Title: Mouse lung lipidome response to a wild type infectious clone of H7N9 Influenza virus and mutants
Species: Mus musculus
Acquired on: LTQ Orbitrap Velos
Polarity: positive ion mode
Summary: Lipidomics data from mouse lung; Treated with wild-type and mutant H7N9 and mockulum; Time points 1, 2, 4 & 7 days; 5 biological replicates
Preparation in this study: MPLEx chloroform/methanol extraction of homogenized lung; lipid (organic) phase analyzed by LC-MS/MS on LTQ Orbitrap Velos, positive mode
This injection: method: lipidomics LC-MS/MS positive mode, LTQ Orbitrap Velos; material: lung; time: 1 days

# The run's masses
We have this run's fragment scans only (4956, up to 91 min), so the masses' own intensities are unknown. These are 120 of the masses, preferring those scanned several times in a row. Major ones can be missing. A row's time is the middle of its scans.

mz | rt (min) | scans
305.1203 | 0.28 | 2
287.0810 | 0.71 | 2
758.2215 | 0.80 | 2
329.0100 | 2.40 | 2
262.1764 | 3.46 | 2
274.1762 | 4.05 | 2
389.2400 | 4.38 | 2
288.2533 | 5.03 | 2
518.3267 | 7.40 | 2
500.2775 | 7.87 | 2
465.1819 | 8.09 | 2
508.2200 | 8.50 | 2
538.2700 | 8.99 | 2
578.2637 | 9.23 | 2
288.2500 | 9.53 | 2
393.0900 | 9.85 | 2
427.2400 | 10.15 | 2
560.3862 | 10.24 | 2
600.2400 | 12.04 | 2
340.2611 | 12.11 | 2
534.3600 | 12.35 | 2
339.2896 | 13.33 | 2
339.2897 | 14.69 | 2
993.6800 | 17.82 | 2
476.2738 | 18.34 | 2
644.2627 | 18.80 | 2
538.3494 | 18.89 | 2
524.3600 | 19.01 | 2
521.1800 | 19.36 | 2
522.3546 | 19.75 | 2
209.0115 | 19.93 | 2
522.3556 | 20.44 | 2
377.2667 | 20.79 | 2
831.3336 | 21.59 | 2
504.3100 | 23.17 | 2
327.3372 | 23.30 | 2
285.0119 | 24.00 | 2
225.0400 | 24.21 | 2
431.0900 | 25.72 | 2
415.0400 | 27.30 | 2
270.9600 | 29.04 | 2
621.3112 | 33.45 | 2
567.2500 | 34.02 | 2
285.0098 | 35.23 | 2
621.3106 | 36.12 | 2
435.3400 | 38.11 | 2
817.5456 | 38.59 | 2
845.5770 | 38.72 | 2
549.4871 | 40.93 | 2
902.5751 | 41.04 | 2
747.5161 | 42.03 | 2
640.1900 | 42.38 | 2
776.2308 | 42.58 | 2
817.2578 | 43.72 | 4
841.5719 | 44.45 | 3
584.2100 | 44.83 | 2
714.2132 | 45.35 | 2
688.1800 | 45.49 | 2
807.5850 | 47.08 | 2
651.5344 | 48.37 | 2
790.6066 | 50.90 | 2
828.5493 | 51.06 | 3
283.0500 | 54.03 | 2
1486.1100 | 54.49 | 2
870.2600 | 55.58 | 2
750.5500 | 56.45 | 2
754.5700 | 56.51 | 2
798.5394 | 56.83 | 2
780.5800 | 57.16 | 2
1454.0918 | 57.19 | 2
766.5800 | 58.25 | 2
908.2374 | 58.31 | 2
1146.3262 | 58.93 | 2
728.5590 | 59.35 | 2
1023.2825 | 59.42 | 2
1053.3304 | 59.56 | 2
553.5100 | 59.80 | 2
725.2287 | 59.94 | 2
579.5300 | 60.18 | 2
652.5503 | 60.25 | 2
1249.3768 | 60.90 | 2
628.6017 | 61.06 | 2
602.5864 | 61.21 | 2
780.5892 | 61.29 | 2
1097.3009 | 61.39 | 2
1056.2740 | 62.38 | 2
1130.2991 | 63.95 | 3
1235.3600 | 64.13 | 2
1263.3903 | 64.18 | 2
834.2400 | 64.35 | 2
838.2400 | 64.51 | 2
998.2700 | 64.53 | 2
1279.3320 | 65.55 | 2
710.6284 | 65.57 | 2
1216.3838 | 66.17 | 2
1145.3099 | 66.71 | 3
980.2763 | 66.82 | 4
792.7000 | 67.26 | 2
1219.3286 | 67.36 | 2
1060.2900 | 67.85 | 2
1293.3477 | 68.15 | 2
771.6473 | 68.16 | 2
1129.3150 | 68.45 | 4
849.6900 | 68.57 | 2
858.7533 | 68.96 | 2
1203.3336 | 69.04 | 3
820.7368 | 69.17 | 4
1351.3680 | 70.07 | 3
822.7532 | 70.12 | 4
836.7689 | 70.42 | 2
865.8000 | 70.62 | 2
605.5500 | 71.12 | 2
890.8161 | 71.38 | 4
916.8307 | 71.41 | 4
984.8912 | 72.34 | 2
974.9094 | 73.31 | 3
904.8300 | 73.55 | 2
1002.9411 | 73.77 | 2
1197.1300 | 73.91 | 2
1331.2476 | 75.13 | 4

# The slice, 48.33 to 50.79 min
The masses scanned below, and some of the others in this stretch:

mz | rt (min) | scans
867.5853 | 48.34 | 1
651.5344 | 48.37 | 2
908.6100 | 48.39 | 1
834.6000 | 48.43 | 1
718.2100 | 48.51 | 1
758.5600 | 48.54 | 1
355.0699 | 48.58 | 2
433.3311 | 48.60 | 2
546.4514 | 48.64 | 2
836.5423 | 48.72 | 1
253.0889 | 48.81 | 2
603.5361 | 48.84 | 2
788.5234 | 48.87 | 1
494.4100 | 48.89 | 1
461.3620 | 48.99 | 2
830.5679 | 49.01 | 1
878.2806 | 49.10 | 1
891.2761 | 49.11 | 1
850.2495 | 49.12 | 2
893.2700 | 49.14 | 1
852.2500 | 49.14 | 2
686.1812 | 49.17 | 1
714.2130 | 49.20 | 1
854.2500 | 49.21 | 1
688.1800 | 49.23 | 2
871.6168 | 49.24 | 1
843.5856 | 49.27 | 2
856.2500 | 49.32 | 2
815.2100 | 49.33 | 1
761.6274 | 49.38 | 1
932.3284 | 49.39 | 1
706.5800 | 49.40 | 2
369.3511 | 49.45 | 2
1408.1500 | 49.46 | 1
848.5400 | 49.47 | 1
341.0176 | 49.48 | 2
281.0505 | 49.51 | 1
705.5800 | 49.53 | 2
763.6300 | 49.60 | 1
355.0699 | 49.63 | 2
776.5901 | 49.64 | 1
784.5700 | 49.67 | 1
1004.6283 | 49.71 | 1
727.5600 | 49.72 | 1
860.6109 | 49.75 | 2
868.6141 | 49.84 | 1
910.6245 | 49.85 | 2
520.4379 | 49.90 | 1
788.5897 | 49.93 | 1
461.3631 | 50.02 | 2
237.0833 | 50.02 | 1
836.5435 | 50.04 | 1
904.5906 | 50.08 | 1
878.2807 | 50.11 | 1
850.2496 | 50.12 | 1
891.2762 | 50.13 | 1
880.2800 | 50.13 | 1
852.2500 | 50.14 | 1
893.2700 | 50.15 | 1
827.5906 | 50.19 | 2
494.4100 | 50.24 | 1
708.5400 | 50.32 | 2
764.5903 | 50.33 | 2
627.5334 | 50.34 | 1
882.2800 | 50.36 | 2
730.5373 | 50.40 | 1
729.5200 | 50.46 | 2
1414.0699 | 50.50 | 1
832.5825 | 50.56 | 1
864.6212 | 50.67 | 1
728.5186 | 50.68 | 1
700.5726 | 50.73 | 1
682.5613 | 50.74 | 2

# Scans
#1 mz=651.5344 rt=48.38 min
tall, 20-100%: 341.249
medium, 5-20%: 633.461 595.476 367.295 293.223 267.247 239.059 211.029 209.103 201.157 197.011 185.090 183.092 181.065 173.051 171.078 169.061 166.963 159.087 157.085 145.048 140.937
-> Likely formula C43H72O5 ([M+H-H2O]+, ion C43H71O4+). Likely class: Glycerolipids. A better scan would help confirm this.
Peak formulas, by exact mass:
157.085: C8H13O3+
181.065: C13H9O+
341.249: C23H33O2+

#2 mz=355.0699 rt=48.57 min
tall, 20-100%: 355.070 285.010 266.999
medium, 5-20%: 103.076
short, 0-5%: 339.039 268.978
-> Likely siloxane background ion.

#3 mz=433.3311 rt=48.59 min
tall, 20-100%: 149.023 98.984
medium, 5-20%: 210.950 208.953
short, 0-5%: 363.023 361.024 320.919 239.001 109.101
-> Ion formula probably C27H45O4+. Some main peaks are unassigned, so the spectrum may be mixed.

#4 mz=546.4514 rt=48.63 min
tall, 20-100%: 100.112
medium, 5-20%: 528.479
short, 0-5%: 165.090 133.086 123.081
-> Ion formula probably C34H60NO4+.
Peak formulas, by exact mass:
100.112: C6H14N+

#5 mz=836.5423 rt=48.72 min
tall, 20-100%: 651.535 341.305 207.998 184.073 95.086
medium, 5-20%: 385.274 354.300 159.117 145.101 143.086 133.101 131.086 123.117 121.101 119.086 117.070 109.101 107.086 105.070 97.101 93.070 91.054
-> phosphatidylserine; PS 40:6; C46H78NO10P; [M+H]+.
Peak formulas, by exact mass:
91.054: C7H7+
93.070: C7H9+
95.086: C7H11+
97.101: C7H13+
105.070: C8H9+
107.086: C8H11+
109.101: C8H13+
117.070: C9H9+
119.086: C9H11+
121.101: C9H13+
123.117: C9H15+
131.086: C10H11+
133.101: C10H13+
143.086: C11H11+
145.101: C11H13+
159.117: C12H15+
341.305: C21H41O3+
354.300: C21H40NO3+
385.274: C25H37O3+

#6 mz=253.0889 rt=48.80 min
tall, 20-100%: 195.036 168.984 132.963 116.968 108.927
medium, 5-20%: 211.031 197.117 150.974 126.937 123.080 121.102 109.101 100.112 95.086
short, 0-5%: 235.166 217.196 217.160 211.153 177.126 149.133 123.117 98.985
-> Small ions: 121.102 C9H13+, 109.101 C8H13+, 95.086 C7H11+.

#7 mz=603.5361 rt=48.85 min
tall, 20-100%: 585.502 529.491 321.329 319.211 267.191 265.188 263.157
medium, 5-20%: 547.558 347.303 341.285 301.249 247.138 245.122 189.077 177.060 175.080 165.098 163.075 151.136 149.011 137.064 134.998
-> The ion is C39H71O4+. A better scan would help confirm this.

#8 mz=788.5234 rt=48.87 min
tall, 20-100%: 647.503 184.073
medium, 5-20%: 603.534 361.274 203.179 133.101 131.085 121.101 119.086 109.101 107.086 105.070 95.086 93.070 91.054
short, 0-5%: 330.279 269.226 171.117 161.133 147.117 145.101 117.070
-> Ion formula probably C45H75NO8P+. A better scan would help confirm this.
Peak formulas, by exact mass:
91.054: C7H7+
93.070: C7H9+
95.086: C7H11+
105.070: C8H9+
107.086: C8H11+
109.101: C8H13+
117.070: C9H9+
119.086: C9H11+
121.101: C9H13+
131.085: C10H11+
133.101: C10H13+
147.117: C11H15+
184.073: C5H15NO4P+
203.179: C15H23+
330.279: C22H36NO+
361.274: C23H37O3+
603.534: C39H71O4+ loss of C6H4NO4P

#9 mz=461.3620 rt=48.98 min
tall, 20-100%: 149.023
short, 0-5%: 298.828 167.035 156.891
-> Ion formula probably C29H49O4+.
Peak formulas, by exact mass:
149.023: C8H5O3+
Structure candidates for C29H48O4 [M+H]+, most likely first:
1-O-decyl 2-O-undecyl benzene-1,2-dicarboxylate, CCCCCCCCCCCOC(=O)c1ccccc1C(=O)OCCCCCCCCCC (22%)
1-O-decyl 2-O-(9-methyldecyl) benzene-1,2-dicarboxylate, CCCCCCCCCCOC(=O)c1ccccc1C(=O)OCCCCCCCCC(C)C (7%)
2-O-heptan-2-yl 1-O-tetradecyl benzene-1,2-dicarboxylate, CCCCCCCCCCCCCCOC(=O)c1ccccc1C(=O)OC(C)CCCCC (4%)
1-O-hexadecyl 2-O-(3-methylbutyl) benzene-1,2-dicarboxylate, CCCCCCCCCCCCCCCCOC(=O)c1ccccc1C(=O)OCCC(C)C (4%)
1-O-octyl 2-O-tridecyl benzene-1,2-dicarboxylate, CCCCCCCCCCCCCOC(=O)c1ccccc1C(=O)OCCCCCCCC (3%)
something else (60%)

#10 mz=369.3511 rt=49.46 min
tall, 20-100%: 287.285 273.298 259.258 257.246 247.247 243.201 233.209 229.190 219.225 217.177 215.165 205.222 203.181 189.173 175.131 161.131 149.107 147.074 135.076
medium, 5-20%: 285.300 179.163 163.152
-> The ion is C27H45+. A better scan would help confirm this. Some main peaks are unassigned, so the spectrum may be mixed.

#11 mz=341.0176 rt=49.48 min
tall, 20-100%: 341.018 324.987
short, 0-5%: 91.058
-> Candidate ion formulas, none certain: C14H14ClN2O2S2+ 0.27.

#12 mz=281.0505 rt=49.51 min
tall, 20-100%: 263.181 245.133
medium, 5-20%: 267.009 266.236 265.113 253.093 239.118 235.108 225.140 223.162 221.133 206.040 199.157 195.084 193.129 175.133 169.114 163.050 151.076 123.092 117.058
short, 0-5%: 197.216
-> Small ions: 151.076 C9H11O2+.

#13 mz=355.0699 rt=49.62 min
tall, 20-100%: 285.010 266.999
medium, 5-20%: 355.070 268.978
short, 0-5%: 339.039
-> Likely siloxane background ion.

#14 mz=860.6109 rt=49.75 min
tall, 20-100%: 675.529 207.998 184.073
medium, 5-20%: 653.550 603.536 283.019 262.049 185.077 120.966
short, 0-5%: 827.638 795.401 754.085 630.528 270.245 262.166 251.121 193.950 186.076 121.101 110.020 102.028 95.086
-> Fragments are those of a phosphatidylcholine. Mass fits PC 42:7, C50H86NO8P, as [M+H]+.
Peak formulas, by exact mass:
95.086: C7H11+
184.073: C5H15NO4P+
603.536: C39H71O4+
675.529: C38H76O7P+ loss of C12H11NO

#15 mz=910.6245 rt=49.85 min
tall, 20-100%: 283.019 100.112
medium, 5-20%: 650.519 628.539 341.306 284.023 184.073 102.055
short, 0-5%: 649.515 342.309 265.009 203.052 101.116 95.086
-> Small ions: 102.055 C4H8NO2+, 100.112 C6H14N+.

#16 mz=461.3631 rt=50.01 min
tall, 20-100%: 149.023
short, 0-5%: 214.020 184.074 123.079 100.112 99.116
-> Likely formula C29H48O4 ([M+H]+, ion C29H49O4+). Likely class: Benzene and substituted derivatives. A better scan would help confirm this.
Peak formulas, by exact mass:
149.023: C8H5O3+
Structure candidates for C29H48O4 [M+H]+, most likely first:
1-O-decyl 2-O-undecyl benzene-1,2-dicarboxylate, CCCCCCCCCCCOC(=O)c1ccccc1C(=O)OCCCCCCCCCC (13%)
2-henicosoxycarbonylbenzoic acid, CCCCCCCCCCCCCCCCCCCCCOC(=O)c1ccccc1C(=O)O (8%)
something else (79%)

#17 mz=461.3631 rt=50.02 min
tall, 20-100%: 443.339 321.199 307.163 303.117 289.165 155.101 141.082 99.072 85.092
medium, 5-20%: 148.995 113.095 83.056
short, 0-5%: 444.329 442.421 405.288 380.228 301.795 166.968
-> Ion formula probably C29H49O4+. A better scan would help confirm this. Some main peaks are unassigned, so the spectrum may be mixed.

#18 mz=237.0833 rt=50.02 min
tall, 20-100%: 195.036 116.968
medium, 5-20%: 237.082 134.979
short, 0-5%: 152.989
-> Likely inorganic or metal-containing ion.

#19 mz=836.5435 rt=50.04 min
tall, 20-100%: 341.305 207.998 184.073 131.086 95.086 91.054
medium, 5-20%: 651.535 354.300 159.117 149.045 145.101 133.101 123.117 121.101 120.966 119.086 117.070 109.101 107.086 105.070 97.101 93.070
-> Lipid PS 40:6 (C46H78NO10P, [M+H]+); chains and positions are not fixed.
Peak formulas, by exact mass:
91.054: C7H7+
93.070: C7H9+
95.086: C7H11+
97.101: C7H13+
105.070: C8H9+
107.086: C8H11+
109.101: C8H13+
117.070: C9H9+
119.086: C9H11+
121.101: C9H13+
123.117: C9H15+
131.086: C10H11+
133.101: C10H13+
145.101: C11H13+
149.045: C5H9O5+
159.117: C12H15+
184.073: C5H15NO4P+
341.305: C21H41O3+
354.300: C21H40NO3+

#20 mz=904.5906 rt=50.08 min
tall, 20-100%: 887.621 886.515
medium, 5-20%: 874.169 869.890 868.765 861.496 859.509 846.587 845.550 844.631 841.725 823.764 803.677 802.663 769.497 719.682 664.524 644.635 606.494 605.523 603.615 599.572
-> Ion formula probably C47H87NO13P+. Some main peaks are unassigned, so the spectrum may be mixed.

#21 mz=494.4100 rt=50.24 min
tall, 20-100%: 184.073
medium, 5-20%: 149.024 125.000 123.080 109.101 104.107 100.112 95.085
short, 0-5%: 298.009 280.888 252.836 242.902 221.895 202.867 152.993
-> Small ions: 109.101 C8H13+, 104.107 C5H14NO+, 100.112 C6H14N+, 95.085 C7H11+.

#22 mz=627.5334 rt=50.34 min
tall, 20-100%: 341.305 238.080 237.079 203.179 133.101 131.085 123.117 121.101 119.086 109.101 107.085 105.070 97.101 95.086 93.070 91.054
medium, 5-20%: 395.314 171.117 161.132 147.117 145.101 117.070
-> Ion formula probably C41H71O4+.
Peak formulas, by exact mass:
91.054: C7H7+
93.070: C7H9+
95.086: C7H11+
97.101: C7H13+
105.070: C8H9+
107.085: C8H11+
109.101: C8H13+
117.070: C9H9+
119.086: C9H11+
121.101: C9H13+
123.117: C9H15+
131.085: C10H11+
133.101: C10H13+
145.101: C11H13+
147.117: C11H15+
161.132: C12H17+
171.117: C13H15+
203.179: C15H23+
341.305: C21H41O3+
395.314: C24H43O4+

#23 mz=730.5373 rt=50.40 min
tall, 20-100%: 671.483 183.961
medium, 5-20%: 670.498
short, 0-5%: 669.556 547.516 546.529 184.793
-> Ion formula probably C40H77NO8P+. A better scan would help confirm this. Some main peaks are unassigned, so the spectrum may be mixed.

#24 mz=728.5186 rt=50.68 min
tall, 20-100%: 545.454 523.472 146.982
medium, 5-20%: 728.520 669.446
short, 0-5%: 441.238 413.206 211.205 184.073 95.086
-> Likely formula C38H76NO8P ([M+Na]+, ion C38H76NNaO8P+). Likely class: Glycerophospholipids.
Peak formulas, by exact mass:
146.982: C2H5NaO4P+
669.446: C35H67NaO8P+ loss of C3H9N
728.520: precursor

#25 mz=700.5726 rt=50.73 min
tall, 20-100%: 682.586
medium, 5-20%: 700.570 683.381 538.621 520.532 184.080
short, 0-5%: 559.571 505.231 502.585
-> Ion formula probably C40H78NO8+. A better scan would help confirm this. Some main peaks are unassigned, so the spectrum may be mixed.

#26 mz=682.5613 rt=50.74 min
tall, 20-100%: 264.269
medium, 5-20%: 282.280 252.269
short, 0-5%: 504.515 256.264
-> Likely formula C40H77NO8 ([M+H-H2O]+, ion C40H76NO7+). Likely class: Sphingolipids.
Peak formulas, by exact mass:
252.269: C17H34N+
264.269: C18H34N+
282.280: C18H36NO+

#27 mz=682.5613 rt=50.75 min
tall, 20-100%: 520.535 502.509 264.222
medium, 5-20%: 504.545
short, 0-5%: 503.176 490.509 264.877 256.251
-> The ion is C40H76NO7+. A better scan would help confirm this.

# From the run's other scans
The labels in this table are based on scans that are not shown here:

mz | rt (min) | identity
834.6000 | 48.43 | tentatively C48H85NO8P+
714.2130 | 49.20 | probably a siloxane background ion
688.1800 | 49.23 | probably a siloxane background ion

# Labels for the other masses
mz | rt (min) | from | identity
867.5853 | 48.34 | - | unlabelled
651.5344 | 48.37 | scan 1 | probably C43H72O5 [M+H-H2O]+
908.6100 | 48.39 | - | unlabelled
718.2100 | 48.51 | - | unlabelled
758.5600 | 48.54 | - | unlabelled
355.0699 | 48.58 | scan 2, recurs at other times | probably a siloxane background ion (perhaps background, or a peak's tail)
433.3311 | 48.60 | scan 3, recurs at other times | tentatively C27H45O4+ (the spectrum may be mixed) (perhaps background, or a peak's tail)
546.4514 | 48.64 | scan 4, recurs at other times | tentatively C34H60NO4+ (perhaps background, or a peak's tail)
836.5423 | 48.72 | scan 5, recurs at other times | PS 40:6, C46H78NO10P [M+H]+ (perhaps background, or a peak's tail)
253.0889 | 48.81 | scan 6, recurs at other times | unlabelled (perhaps background, or a peak's tail)
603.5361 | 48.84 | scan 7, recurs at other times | probably C39H71O4+ (perhaps background, or a peak's tail)
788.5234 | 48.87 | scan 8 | tentatively C45H75NO8P+
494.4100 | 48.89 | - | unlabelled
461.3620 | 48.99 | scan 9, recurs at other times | tentatively C29H49O4+ (perhaps background, or a peak's tail)
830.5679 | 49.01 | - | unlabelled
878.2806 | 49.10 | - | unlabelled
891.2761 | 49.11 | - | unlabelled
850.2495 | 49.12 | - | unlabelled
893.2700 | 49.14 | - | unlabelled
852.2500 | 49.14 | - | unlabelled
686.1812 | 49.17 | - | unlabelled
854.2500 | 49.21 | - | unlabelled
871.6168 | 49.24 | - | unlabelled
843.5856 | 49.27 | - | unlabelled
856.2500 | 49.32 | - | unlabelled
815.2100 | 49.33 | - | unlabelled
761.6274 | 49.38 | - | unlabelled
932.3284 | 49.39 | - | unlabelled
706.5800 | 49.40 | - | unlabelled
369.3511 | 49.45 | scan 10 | probably C27H45+ (the spectrum may be mixed)
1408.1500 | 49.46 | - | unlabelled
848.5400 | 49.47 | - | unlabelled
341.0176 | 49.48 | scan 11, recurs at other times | unlabelled (perhaps background, or a peak's tail)
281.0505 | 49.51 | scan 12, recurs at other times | unlabelled (perhaps background, or a peak's tail)
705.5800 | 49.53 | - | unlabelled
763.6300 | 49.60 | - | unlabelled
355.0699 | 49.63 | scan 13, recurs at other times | probably a siloxane background ion (perhaps background, or a peak's tail)
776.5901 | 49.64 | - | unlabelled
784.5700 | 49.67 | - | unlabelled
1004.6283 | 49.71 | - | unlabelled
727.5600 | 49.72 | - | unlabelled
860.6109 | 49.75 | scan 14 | PC 42:7, C50H86NO8P [M+H]+
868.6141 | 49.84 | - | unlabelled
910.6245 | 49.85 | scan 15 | unlabelled
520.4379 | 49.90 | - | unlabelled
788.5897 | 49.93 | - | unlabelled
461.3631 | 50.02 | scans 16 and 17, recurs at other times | probably C29H48O4 [M+H]+ (perhaps background, or a peak's tail)
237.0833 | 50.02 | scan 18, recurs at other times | probably an inorganic or metal-containing ion (perhaps background, or a peak's tail)
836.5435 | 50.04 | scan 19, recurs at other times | PS 40:6, C46H78NO10P [M+H]+ (perhaps background, or a peak's tail)
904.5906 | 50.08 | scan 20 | tentatively C47H87NO13P+ (the spectrum may be mixed)
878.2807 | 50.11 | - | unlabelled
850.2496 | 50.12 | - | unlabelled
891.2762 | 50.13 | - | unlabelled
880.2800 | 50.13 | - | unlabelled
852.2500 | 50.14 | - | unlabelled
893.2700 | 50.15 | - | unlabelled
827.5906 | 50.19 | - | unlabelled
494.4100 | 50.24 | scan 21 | unlabelled
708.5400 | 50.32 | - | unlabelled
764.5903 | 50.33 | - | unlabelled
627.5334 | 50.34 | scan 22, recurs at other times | tentatively C41H71O4+ (perhaps background, or a peak's tail)
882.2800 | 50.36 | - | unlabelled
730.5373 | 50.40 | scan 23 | tentatively C40H77NO8P+ (the spectrum may be mixed)
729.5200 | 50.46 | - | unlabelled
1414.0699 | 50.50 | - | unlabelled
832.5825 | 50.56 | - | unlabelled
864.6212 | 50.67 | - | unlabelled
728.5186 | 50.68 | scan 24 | probably C38H76NO8P [M+Na]+
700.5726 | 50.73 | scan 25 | tentatively C40H78NO8+ (the spectrum may be mixed)
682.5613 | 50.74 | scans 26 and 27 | probably C40H77NO8 [M+H-H2O]+